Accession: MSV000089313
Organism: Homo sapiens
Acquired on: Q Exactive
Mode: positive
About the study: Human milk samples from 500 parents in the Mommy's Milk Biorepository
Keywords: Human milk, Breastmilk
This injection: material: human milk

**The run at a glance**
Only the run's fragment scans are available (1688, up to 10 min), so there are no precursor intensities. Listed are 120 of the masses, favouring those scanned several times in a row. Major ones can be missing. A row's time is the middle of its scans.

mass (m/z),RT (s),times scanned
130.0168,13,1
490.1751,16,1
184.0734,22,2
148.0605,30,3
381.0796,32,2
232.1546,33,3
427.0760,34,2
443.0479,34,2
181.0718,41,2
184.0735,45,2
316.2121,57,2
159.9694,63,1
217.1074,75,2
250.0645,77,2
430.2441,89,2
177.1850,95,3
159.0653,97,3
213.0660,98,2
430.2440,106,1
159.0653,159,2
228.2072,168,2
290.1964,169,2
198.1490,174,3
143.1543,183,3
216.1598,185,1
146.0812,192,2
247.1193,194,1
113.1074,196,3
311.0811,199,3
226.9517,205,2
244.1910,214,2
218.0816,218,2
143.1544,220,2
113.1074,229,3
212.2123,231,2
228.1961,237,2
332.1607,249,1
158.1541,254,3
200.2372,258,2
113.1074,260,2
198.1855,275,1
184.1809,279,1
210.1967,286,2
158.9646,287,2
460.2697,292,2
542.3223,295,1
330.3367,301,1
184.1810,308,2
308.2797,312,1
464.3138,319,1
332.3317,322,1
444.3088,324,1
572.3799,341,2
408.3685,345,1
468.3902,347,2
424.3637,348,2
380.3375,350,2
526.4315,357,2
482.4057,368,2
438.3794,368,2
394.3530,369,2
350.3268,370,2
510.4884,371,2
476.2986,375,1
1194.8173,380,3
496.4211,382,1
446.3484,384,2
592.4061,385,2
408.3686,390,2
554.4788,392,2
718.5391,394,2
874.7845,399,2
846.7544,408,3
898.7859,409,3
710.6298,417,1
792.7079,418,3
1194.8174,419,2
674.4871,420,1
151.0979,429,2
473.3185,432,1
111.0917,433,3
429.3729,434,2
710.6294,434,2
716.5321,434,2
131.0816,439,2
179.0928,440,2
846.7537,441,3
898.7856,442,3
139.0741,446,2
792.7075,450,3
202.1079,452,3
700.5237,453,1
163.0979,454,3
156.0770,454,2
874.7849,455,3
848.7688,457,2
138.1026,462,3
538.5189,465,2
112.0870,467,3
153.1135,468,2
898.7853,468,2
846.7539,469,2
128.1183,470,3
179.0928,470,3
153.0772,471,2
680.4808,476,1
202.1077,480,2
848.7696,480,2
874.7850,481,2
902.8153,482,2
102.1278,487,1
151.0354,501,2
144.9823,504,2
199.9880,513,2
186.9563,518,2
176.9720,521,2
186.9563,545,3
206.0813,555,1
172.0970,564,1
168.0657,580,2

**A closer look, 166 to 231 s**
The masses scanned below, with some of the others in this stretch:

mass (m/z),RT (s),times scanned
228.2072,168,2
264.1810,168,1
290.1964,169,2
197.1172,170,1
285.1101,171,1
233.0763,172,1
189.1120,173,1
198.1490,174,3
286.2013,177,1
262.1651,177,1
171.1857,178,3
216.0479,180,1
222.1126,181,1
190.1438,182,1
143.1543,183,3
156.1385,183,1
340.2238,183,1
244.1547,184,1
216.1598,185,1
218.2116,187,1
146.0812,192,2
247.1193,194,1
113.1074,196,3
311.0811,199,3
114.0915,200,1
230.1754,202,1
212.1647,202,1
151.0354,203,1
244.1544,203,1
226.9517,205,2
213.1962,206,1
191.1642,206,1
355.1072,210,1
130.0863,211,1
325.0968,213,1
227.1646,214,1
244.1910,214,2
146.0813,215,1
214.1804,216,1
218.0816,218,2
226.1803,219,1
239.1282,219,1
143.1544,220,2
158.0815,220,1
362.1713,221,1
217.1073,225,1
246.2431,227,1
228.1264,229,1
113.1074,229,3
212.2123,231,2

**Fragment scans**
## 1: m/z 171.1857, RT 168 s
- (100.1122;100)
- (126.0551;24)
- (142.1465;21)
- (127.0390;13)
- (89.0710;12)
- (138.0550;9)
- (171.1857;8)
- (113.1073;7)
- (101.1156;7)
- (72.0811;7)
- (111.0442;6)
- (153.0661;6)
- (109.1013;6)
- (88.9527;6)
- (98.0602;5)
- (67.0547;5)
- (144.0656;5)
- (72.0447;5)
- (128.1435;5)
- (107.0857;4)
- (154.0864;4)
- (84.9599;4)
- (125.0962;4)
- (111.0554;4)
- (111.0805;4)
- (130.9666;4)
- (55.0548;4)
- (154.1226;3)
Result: Ion C10H23N2+, likely [M+H]+ of C10H22N2; structure open. (p = 0.90).
Peaks: 67.0547 C5H7+ | 72.0811 C4H10N+ (C6H13N lost) | 100.1122 C6H14N+ (C4H9N lost) | 113.1073 C6H13N2+ (C4H10 lost) | 128.1435 C8H18N+ (C2H5N lost) | 171.1857 precursor

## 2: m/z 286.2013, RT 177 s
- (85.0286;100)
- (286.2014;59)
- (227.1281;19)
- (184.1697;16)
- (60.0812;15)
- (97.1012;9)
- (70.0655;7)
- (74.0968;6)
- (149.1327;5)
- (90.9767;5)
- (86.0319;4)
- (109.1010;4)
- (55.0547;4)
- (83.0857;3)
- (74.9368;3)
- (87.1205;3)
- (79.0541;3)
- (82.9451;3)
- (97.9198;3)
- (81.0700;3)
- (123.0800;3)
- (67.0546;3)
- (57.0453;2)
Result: CAR 8:1, C15H27NO4, [M+H]+; acylcarnitine by its class-specific fragments.
Peaks: 60.0812 C3H10N+ | 70.0655 C4H8N+ | 74.0968 C4H12N+ | 85.0286 C4H5O2+ | 97.1012 C7H13+ | 149.1327 C11H17+ | 184.1697 C11H22NO+ | 227.1281 C12H19O4+ (C3H9N lost) | 286.2014 precursor

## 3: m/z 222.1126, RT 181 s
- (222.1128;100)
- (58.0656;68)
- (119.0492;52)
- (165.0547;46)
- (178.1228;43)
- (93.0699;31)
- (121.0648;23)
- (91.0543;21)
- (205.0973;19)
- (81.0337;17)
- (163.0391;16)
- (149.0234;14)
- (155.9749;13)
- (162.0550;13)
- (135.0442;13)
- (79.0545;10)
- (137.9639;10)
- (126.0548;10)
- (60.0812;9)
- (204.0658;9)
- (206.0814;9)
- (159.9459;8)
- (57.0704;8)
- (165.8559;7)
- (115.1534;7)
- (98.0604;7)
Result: Ion formula C12H16NO3+; adduct and structure open. (p = 0.99).
Peaks: 57.0704 C4H9+ | 58.0656 C3H8N+ | 60.0812 C3H10N+ | 79.0545 C6H7+ | 81.0337 C5H5O+ | 91.0543 C7H7+ | 93.0699 C7H9+ | 98.0604 C5H8NO+ | 119.0492 C8H7O+ | 121.0648 C8H9O+ | 126.0548 C6H8NO2+ (C6H8O lost) | 135.0442 C8H7O2+ (C4H9NO lost) | 149.0234 C8H5O3+ (C4H11N lost) | 162.0550 C9H8NO2+ (C3H8O lost) | 163.0391 C9H7O3+ (C3H9N lost) | 165.0547 C9H9O3+ (C3H7N lost) | 178.1228 C11H16NO+ (CO2 lost) | 206.0814 C11H12NO3+ (CH4 lost) | 222.1128 precursor

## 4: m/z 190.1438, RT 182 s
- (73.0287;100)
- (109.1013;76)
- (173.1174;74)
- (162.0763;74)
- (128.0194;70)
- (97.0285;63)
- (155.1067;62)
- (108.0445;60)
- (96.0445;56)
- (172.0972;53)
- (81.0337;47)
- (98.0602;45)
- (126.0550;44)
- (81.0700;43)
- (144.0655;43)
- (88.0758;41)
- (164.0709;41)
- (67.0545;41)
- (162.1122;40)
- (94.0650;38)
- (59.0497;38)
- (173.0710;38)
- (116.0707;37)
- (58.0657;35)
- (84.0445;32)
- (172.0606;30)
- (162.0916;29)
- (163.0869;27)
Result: Ion formula C9H20NO3+; adduct and structure open. (p = 0.96).
Peaks: 59.0497 C3H7O+ | 67.0545 C5H7+ | 73.0287 C3H5O2+ | 81.0337 C5H5O+ | 81.0700 C6H9+ | 97.0285 C5H5O2+ | 109.1013 C8H13+ | 155.1067 C9H15O2+ (H2O + NH3 lost) | 162.1122 C7H16NO3+ (C2H4 lost) | 173.1174 C9H17O3+ (NH3 lost)

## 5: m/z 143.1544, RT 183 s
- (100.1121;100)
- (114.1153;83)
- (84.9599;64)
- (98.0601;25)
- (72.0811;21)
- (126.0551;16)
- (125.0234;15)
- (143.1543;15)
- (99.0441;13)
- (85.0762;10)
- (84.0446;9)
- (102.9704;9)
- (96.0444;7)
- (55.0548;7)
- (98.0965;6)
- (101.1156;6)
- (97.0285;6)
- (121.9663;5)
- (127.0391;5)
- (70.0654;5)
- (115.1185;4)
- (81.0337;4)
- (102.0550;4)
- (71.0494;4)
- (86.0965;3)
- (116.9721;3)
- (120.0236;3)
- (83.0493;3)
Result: Ion C8H19N2+, likely [M+H]+ of C8H18N2; structure open. (p = 0.81).
Peaks: 55.0548 C4H7+ (C4H12N2 lost) | 70.0654 C4H8N+ (C4H11N lost) | 72.0811 C4H10N+ (C4H9N lost) | 85.0762 C4H9N2+ (C4H10 lost) | 98.0965 C6H12N+ (C2H7N lost) | 100.1121 C6H14N+ (C2H5N lost) | 143.1543 precursor

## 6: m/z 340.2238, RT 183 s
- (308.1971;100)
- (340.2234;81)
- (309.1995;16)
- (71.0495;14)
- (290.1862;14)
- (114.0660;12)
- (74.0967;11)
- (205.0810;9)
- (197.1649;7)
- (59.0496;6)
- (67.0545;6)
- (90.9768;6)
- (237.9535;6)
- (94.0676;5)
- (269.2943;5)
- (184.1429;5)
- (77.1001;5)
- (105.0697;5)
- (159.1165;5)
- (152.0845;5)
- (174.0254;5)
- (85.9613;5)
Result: Ion formula probably C17H30N3O4+. (p = 0.50).
Peaks: 59.0496 C3H7O+ | 67.0545 C5H7+ | 71.0495 C4H7O+ | 74.0967 C4H12N+ | 105.0697 C8H9+ | 114.0660 C4H8N3O+ | 159.1165 C12H15+ | 197.1649 C11H21N2O+ | 290.1862 C16H24N3O2+ | 308.1971 C16H26N3O3+ (CH4O lost) | 340.2234 precursor

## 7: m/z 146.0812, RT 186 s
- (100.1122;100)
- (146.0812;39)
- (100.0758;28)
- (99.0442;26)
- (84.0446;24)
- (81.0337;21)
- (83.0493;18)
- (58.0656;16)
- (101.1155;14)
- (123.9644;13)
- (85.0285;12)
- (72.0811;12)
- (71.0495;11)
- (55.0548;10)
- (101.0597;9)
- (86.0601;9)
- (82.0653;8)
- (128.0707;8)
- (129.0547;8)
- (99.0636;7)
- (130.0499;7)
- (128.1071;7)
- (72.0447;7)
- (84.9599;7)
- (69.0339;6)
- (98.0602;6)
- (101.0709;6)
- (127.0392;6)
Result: Ion formula C6H12NO3+; adduct and structure open. (p = 0.99).
Peaks: 55.0548 C4H7+ (C2H5NO3 lost) | 58.0656 C3H8N+ (C3H4O3 lost) | 69.0339 C4H5O+ (C2H7NO2 lost) | 71.0495 C4H7O+ (C2H5NO2 lost) | 72.0447 C3H6NO+ (C3H6O2 lost) | 72.0811 C4H10N+ (C2H2O3 lost) | 81.0337 C5H5O+ | 82.0653 C5H8N+ (CH2O2 + H2O lost) | 83.0493 C5H7O+ (CH5NO2 lost) | 84.0446 C4H6NO+ (C2H6O2 lost) | 85.0285 C4H5O2+ (C2H7NO lost) | 86.0601 C4H8NO+ (C2H4O2 lost) | 98.0602 C5H8NO+ (CH4O2 lost) | 99.0442 C5H7O2+ (CH5NO lost) | 100.0758 C5H10NO+ (CH2O2 lost) | 101.0597 C5H9O2+ (CH3NO lost) | 128.0707 C6H10NO2+ (H2O lost) | 129.0547 C6H9O3+ (NH3 lost) | 130.0499 C5H8NO3+ (CH4 lost) | 146.0812 precursor
Ranked candidates for C6H11NO3 [M+H]+: 5-oxo-norleucine, CC(=O)CCC(N)C(=O)O: 9% | 6-amino-2-oxohexanoic acid, NCCCCC(=O)C(=O)O: 3% | none of these: 88%

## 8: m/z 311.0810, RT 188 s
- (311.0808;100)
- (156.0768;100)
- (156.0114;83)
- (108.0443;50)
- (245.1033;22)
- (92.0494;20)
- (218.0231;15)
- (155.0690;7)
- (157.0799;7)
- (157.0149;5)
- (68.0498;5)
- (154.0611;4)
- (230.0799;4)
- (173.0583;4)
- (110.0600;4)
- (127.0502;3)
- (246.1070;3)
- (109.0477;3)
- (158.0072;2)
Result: Level 2: Sulfadimethoxine | C12H14N4O4S | [M+H]+ | COc1cc(NS(=O)(=O)c2ccc(N)cc2)nc(OC)n1 Alternative with the same formula: Sulfadoxine (COc1ncnc(NS(=O)(=O)c2ccc(N)cc2)c1OC). Compound class: Benzenoids / Benzene and substituted derivatives.
Peaks: 92.0494 C6H6N+ | 108.0443 C6H6NO+ | 110.0600 C6H8NO+ | 127.0502 C5H7N2O2+ | 154.0611 C6H8N3O2+ | 156.0114 C6H6NO2S+ | 156.0768 C6H10N3O2+ | 218.0231 C6H8N3O4S+ (C6H7N lost) | 245.1033 C12H13N4O2+ (H2O2S lost) | 311.0808 precursor

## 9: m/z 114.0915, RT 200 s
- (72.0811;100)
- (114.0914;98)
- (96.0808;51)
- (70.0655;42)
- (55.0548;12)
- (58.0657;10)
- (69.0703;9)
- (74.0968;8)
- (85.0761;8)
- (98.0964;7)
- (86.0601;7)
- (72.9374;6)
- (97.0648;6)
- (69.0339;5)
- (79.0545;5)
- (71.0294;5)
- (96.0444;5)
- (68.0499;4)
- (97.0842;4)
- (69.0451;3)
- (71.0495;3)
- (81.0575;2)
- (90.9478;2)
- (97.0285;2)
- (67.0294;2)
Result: Ion formula C6H12NO+; adduct and structure open. (p = 1.00).
Peaks: 55.0548 C4H7+ (C2H5NO lost) | 58.0657 C3H8N+ (C3H4O lost) | 68.0499 C4H6N+ (C2H6O lost) | 69.0339 C4H5O+ (C2H7N lost) | 69.0703 C5H9+ (CH3NO lost) | 70.0655 C4H8N+ (C2H4O lost) | 72.0811 C4H10N+ (C2H2O lost) | 79.0545 C6H7+ (H2O + NH3 lost) | 86.0601 C4H8NO+ (C2H4 lost) | 96.0808 C6H10N+ (H2O lost) | 97.0648 C6H9O+ (NH3 lost) | 114.0914 precursor

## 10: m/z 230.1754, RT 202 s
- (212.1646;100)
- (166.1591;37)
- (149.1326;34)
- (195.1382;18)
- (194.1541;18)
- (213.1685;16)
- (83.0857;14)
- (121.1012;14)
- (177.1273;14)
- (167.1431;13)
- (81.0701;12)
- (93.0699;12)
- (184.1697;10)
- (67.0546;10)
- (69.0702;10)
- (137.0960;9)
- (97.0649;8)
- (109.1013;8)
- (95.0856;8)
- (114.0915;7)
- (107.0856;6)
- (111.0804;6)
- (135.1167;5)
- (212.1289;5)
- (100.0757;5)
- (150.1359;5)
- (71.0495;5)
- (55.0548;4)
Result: Ion C12H24NO3+, likely [M+H]+ of C12H23NO3; structure open. (p = 0.95). Likely class: Fatty Acyls.
Peaks: 55.0548 C4H7+ | 67.0546 C5H7+ | 69.0702 C5H9+ | 71.0495 C4H7O+ | 81.0701 C6H9+ | 83.0857 C6H11+ | 93.0699 C7H9+ | 95.0856 C7H11+ | 97.0649 C6H9O+ | 100.0757 C5H10NO+ | 107.0856 C8H11+ | 109.1013 C8H13+ | 111.0804 C7H11O+ | 114.0915 C6H12NO+ | 121.1012 C9H13+ | 135.1167 C10H15+ | 137.0960 C9H13O+ | 149.1326 C11H17+ | 166.1591 C11H20N+ (CH2O2 + H2O lost) | 167.1431 C11H19O+ (CH5NO2 lost) | 177.1273 C12H17O+ (2 H2O + NH3 lost) | 184.1697 C11H22NO+ (CH2O2 lost) | 194.1541 C12H20NO+ (2 H2O lost) | 195.1382 C12H19O2+ (H2O + NH3 lost) | 212.1646 C12H22NO2+ (H2O lost)
Ranked candidates for C12H23NO3 [M+H]+: 12-amino-12-oxododecanoic acid, NC(=O)CCCCCCCCCCC(=O)O (in silico): 21% | none of these: 79%

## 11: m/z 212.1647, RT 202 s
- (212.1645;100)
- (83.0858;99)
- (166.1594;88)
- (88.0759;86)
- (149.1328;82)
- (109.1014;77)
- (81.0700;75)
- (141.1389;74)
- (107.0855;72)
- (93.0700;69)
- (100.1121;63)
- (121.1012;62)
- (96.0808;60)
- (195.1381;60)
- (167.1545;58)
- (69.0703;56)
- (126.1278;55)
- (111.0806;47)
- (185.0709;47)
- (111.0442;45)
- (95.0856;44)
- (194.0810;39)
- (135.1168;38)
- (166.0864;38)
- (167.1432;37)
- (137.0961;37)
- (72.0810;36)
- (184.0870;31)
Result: Comes out with scan 10, and the two masses fit one molecule, C12H23NO3, as [M+H]+ there and [M+H-H2O]+ here. That would make the ion C12H22NO2+.
Peaks: 69.0703 C5H9+ | 72.0810 C4H10N+ | 81.0700 C6H9+ | 83.0858 C6H11+ | 88.0759 C4H10NO+ | 93.0700 C7H9+ | 95.0856 C7H11+ | 96.0808 C6H10N+ | 100.1121 C6H14N+ | 107.0855 C8H11+ | 109.1014 C8H13+ | 111.0442 C6H7O2+ | 111.0806 C7H11O+ | 121.1012 C9H13+ (C3H9NO2 lost) | 126.1278 C8H16N+ (C4H6O2 lost) | 135.1168 C10H15+ (C2H7NO2 lost) | 137.0961 C9H13O+ (C3H9NO lost) | 149.1328 C11H17+ (CH5NO2 lost) | 166.1594 C11H20N+ (CH2O2 lost) | 167.1432 C11H19O+ (CH3NO lost) | 195.1381 C12H19O2+ (NH3 lost) | 212.1645 precursor

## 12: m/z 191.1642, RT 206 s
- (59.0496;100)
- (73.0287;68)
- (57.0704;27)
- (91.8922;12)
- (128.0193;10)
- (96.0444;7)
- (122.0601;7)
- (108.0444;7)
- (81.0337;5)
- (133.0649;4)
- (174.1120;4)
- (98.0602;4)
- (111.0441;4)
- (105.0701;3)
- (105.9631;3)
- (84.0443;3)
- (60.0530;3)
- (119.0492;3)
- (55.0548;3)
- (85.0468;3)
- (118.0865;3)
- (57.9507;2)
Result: Ion C10H23O3+, likely [M+H]+ of C10H22O3; structure open. (p = 0.96). Likely class: Organooxygen compounds.
Peaks: 57.0704 C4H9+ | 59.0496 C3H7O+ | 73.0287 C3H5O2+
Ranked candidates for C10H22O3 [M+H]+: 1-(1-butoxypropan-2-yloxy)propan-2-ol, CCCCOCC(C)OCC(C)O: 22% | 2-(2-butoxypropoxy)propan-1-ol, CCCCOC(C)COC(C)CO: 6% | 3-(3-butoxypropoxy)propan-1-ol, CCCCOCCCOCCCO (in silico): 4% | none of these: 68%

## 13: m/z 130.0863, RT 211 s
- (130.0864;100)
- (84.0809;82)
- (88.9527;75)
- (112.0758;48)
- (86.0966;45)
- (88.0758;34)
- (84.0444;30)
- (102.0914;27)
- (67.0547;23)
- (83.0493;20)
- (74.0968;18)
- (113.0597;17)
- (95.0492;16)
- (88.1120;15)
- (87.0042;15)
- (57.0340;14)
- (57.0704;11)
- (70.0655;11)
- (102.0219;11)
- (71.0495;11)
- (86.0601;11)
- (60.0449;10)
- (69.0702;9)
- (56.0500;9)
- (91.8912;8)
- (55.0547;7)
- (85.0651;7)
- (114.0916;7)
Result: Ion formula C6H12NO2+; adduct and structure open. Possibly formed in the source. (p = 0.97).
Peaks: 55.0547 C4H7+ (C2H5NO2 lost) | 56.0500 C3H6N+ (C3H6O2 lost) | 57.0340 C3H5O+ (C3H7NO lost) | 57.0704 C4H9+ (C2H3NO2 lost) | 60.0449 C2H6NO+ (C4H6O lost) | 67.0547 C5H7+ (CH5NO2 lost) | 69.0702 C5H9+ (CH3NO2 lost) | 70.0655 C4H8N+ (C2H4O2 lost) | 71.0495 C4H7O+ (C2H5NO lost) | 74.0968 C4H12N+ (C2O2 lost) | 83.0493 C5H7O+ (CH5NO lost) | 84.0444 C4H6NO+ (C2H6O lost) | 84.0809 C5H10N+ (CH2O2 lost) | 85.0651 C5H9O+ (CH3NO lost) | 86.0601 C4H8NO+ (C2H4O lost) | 86.0966 C5H12N+ (CO2 lost) | 88.0758 C4H10NO+ (C2H2O lost) | 95.0492 C6H7O+ (H2O + NH3 lost) | 102.0914 C5H12NO+ (CO lost) | 112.0758 C6H10NO+ (H2O lost) | 113.0597 C6H9O2+ (NH3 lost) | 130.0864 precursor

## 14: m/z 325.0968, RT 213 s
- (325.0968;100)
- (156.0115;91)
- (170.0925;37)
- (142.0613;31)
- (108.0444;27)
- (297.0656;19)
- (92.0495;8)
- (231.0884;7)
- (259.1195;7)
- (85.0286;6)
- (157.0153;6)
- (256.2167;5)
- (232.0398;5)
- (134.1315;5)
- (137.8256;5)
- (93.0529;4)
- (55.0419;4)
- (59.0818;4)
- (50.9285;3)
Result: Ion C13H17N4O4S+, likely [M+H]+ of C13H16N4O4S; structure open. (p = 0.98). Likely class: Benzene and substituted derivatives.
Peaks: 85.0286 C4H5O2+ | 92.0495 C6H6N+ | 108.0444 C6H6NO+ | 142.0613 C5H8N3O2+ | 156.0115 C6H6NO2S+ | 170.0925 C7H12N3O2+ | 231.0884 C11H11N4O2+ (C2H6O2S lost) | 232.0398 C7H10N3O4S+ (C6H7N lost) | 259.1195 C13H15N4O2+ (H2O2S lost) | 297.0656 C11H13N4O4S+ (C2H4 lost) | 325.0968 precursor
Ranked candidates for C13H16N4O4S [M+H]+: CCOc1nc(NS(=O)(=O)c2ccc(N)cc2)cc(OC)n1 (in silico): 9% | CCOc1cc(NS(=O)(=O)c2ccc(N)cc2)nc(OC)n1 (in silico): 5% | CCOc1cc(OC)nc(NS(=O)(=O)c2ccc(N)cc2)n1 (in silico): 3% | none of these: 83%

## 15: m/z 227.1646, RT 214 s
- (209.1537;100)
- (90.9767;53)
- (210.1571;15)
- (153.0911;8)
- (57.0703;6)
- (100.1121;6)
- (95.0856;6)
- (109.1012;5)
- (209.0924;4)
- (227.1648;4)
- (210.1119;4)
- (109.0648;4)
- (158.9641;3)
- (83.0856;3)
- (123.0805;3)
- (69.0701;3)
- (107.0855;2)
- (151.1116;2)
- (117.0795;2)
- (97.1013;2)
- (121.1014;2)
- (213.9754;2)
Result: Ion C13H23O3+, likely [M+H]+ of C13H22O3; structure open. (p = 0.95).
Peaks: 57.0703 C4H9+ | 95.0856 C7H11+ | 109.1012 C8H13+ | 153.0911 C9H13O2+ (C4H10O lost) | 209.1537 C13H21O2+ (H2O lost) | 227.1648 precursor

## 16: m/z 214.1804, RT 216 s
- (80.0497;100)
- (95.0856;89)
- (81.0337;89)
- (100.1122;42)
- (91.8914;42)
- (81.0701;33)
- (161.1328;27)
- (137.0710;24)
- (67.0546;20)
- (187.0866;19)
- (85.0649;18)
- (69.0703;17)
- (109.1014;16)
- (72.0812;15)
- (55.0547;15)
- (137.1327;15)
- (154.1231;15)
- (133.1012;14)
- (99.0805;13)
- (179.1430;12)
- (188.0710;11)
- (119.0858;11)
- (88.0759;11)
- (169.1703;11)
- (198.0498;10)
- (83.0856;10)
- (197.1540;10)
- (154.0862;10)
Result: Ion formula C12H24NO2+; adduct and structure open. (p = 1.00).
Peaks: 55.0547 C4H7+ | 67.0546 C5H7+ | 69.0703 C5H9+ | 81.0337 C5H5O+ | 81.0701 C6H9+ | 83.0856 C6H11+ | 85.0649 C5H9O+ | 95.0856 C7H11+ | 99.0805 C6H11O+ | 109.1014 C8H13+ | 119.0858 C9H11+ | 133.1012 C10H13+ | 137.1327 C10H17+ (C2H7NO2 lost) | 154.1231 C9H16NO+ (C3H8O lost) | 161.1328 C12H17+ (2 H2O + NH3 lost) | 179.1430 C12H19O+ (H2O + NH3 lost) | 197.1540 C12H21O2+ (NH3 lost)

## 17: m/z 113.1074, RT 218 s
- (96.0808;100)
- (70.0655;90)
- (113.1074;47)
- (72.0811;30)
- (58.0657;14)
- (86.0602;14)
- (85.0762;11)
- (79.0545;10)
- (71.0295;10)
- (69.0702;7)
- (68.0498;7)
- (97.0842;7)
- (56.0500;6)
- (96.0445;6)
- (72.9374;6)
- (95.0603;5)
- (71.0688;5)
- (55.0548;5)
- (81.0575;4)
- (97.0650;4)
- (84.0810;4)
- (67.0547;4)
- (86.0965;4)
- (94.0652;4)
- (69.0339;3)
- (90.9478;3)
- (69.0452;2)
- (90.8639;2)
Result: Ion formula C6H13N2+; adduct and structure open. (p = 1.00).
Peaks: 55.0548 C4H7+ (C2H6N2 lost) | 56.0500 C3H6N+ (C3H7N lost) | 58.0657 C3H8N+ (C3H5N lost) | 67.0547 C5H7+ (CH6N2 lost) | 68.0498 C4H6N+ (C2H7N lost) | 69.0702 C5H9+ (CH4N2 lost) | 70.0655 C4H8N+ (C2H5N lost) | 72.0811 C4H10N+ (C2H3N lost) | 84.0810 C5H10N+ (CH3N lost) | 85.0762 C4H9N2+ (C2H4 lost) | 86.0965 C5H12N+ (HCN lost) | 96.0808 C6H10N+ (NH3 lost) | 113.1074 precursor

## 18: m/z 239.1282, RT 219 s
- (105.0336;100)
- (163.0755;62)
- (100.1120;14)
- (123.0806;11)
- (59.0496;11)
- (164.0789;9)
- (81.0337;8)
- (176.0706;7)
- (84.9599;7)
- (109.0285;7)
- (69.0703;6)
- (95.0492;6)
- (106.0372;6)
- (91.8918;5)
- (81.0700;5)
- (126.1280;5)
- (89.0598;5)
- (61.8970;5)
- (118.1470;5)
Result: Ion C13H19O4+, likely [M+H]+ of C13H18O4; structure open. (p = 0.94).
Peaks: 59.0496 C3H7O+ | 69.0703 C5H9+ | 81.0337 C5H5O+ | 81.0700 C6H9+ | 89.0598 C4H9O2+ | 95.0492 C6H7O+ | 105.0336 C7H5O+ | 109.0285 C6H5O2+ | 123.0806 C8H11O+ | 163.0755 C10H11O2+ (C3H8O2 lost)
Ranked candidates for C13H18O4 [M+H]+: 2-[2-(2-methoxyethoxy)ethoxy]-1-phenylethanone, COCCOCCOCC(=O)c1ccccc1: 14% | 1-(2-hydroxypropoxy)propan-2-yl benzoate, CC(O)COCC(C)OC(=O)c1ccccc1: 9% | none of these: 77%

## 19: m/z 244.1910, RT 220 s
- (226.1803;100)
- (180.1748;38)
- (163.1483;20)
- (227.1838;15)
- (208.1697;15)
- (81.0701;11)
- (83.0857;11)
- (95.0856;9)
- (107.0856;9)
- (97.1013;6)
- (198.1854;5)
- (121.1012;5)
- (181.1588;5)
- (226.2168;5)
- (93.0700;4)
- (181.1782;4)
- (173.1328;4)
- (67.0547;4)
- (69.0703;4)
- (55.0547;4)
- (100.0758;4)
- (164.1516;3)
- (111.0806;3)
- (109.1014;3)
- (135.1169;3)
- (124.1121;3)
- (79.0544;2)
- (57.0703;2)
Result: Ion C13H26NO3+, likely [M+H]+ of C13H25NO3; structure open. (p = 0.98). Likely class: Fatty Acyls.
Peaks: 67.0547 C5H7+ | 81.0701 C6H9+ | 83.0857 C6H11+ | 93.0700 C7H9+ | 95.0856 C7H11+ | 97.1013 C7H13+ | 107.0856 C8H11+ | 121.1012 C9H13+ | 163.1483 C12H19+ | 173.1328 C13H17+ | 180.1748 C12H22N+ (CH2O2 + H2O lost) | 181.1588 C12H21O+ (CH5NO2 lost) | 198.1854 C12H24NO+ (CH2O2 lost) | 208.1697 C13H22NO+ (2 H2O lost) | 226.1803 C13H24NO2+ (H2O lost)
Ranked candidates for C13H25NO3 [M+H]+: 13-amino-13-oxotridecanoic acid, NC(=O)CCCCCCCCCCCC(=O)O (in silico): 21% | none of these: 79%

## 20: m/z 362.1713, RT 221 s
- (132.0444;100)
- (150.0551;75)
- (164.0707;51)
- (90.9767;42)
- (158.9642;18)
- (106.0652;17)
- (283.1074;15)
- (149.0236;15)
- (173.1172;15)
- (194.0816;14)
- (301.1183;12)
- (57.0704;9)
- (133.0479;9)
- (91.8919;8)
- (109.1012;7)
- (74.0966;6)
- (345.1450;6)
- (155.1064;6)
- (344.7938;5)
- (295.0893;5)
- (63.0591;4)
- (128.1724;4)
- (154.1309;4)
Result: Ion C18H24N3O5+, likely [M+NH4]+ of C18H20N2O5; structure open. (p = 0.96). Likely class: Benzene and substituted derivatives.
Peaks: 57.0704 C4H9+ | 74.0966 C4H12N+ | 106.0652 C7H8N+ | 109.1012 C8H13+ | 132.0444 C8H6NO+ | 149.0236 C8H5O3+ | 150.0551 C8H8NO2+ | 155.1064 C9H15O2+ | 164.0707 C9H10NO2+ | 173.1172 C9H17O3+ | 194.0816 C10H12NO3+ | 283.1074 C16H15N2O3+ | 301.1183 C16H17N2O4+ (C2H7NO lost) | 345.1450 C18H21N2O5+ (NH3 lost)
Ranked candidates for C18H20N2O5 [M+NH4]+: COC(=O)Nc1ccc(Cc2ccc(NC(=O)OCCO)cc2)cc1 (in silico): 22% | none of these: 78%

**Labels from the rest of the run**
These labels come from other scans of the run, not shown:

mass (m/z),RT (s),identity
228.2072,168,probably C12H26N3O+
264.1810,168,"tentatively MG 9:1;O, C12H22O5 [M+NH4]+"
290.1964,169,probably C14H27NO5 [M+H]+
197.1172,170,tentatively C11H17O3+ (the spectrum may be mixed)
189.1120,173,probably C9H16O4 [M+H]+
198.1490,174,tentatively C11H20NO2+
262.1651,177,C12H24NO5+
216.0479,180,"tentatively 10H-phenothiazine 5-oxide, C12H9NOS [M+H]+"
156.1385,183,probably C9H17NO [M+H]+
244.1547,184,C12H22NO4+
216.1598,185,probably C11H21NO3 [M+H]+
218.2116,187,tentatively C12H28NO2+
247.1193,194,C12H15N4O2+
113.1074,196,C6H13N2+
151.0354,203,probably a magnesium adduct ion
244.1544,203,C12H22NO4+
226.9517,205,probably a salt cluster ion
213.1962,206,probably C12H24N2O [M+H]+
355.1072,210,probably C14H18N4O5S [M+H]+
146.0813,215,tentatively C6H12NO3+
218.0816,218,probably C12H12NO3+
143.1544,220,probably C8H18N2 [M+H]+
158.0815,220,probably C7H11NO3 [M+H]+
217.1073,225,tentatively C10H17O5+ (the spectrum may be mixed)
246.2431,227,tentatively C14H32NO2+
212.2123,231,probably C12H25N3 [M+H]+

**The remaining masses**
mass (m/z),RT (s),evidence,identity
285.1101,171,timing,probably [M+K]+ of the molecule that gives 264.1810 (tentatively MG 9:1;O)
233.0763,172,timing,probably [M+2Na-H]+ of the molecule that gives 189.1120 (C9H16O4)
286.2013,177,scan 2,"CAR 8:1, C15H27NO4 [M+H]+"
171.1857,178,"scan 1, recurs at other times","probably C10H22N2 [M+H]+ (perhaps background, or a peak's tail)"
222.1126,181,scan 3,C12H16NO3+
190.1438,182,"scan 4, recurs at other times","C9H20NO3+ (perhaps background, or a peak's tail)"
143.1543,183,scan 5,probably C8H18N2 [M+H]+
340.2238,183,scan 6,tentatively C17H30N3O4+
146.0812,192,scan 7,C6H12NO3+
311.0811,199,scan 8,"putatively Sulfadimethoxine or an isomer, C12H14N4O4S [M+H]+, often an added standard"
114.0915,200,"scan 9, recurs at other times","C6H12NO+ (perhaps background, or a peak's tail)"
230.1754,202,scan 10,probably C12H23NO3 [M+H]+
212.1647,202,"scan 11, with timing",probably [M+H-H2O]+ of the molecule that gives 230.1754 (C12H23NO3)
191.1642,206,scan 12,probably C10H22O3 [M+H]+
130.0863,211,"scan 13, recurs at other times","C6H12NO2+ (perhaps background, or a peak's tail)"
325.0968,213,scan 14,probably C13H16N4O4S [M+H]+
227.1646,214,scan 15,probably C13H22O3 [M+H]+
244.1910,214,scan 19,probably C13H25NO3 [M+H]+
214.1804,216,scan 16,C12H24NO2+
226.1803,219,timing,probably [M+H-H2O]+ of the molecule that gives 244.1910 (C13H25NO3)
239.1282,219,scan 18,probably C13H18O4 [M+H]+
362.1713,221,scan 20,probably C18H20N2O5 [M+NH4]+
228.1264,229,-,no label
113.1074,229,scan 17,C6H13N2+

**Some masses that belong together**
- At 168 s, 2 masses probably come from one molecule, tentatively MG 9:1;O (C12H22O5): 264.1810 [M+NH4]+ and 285.1101 [M+K]+.
- At 173 s, 2 masses probably come from one molecule, C9H16O4: 189.1120 [M+H]+ and 233.0763 [M+2Na-H]+.
- At 202 s, 2 masses probably come from one molecule, C12H23NO3: 230.1754 [M+H]+ and 212.1647 [M+H-H2O]+.
- At 214 s, 2 masses probably come from one molecule, C13H25NO3: 244.1910 [M+H]+ and 226.1803 [M+H-H2O]+.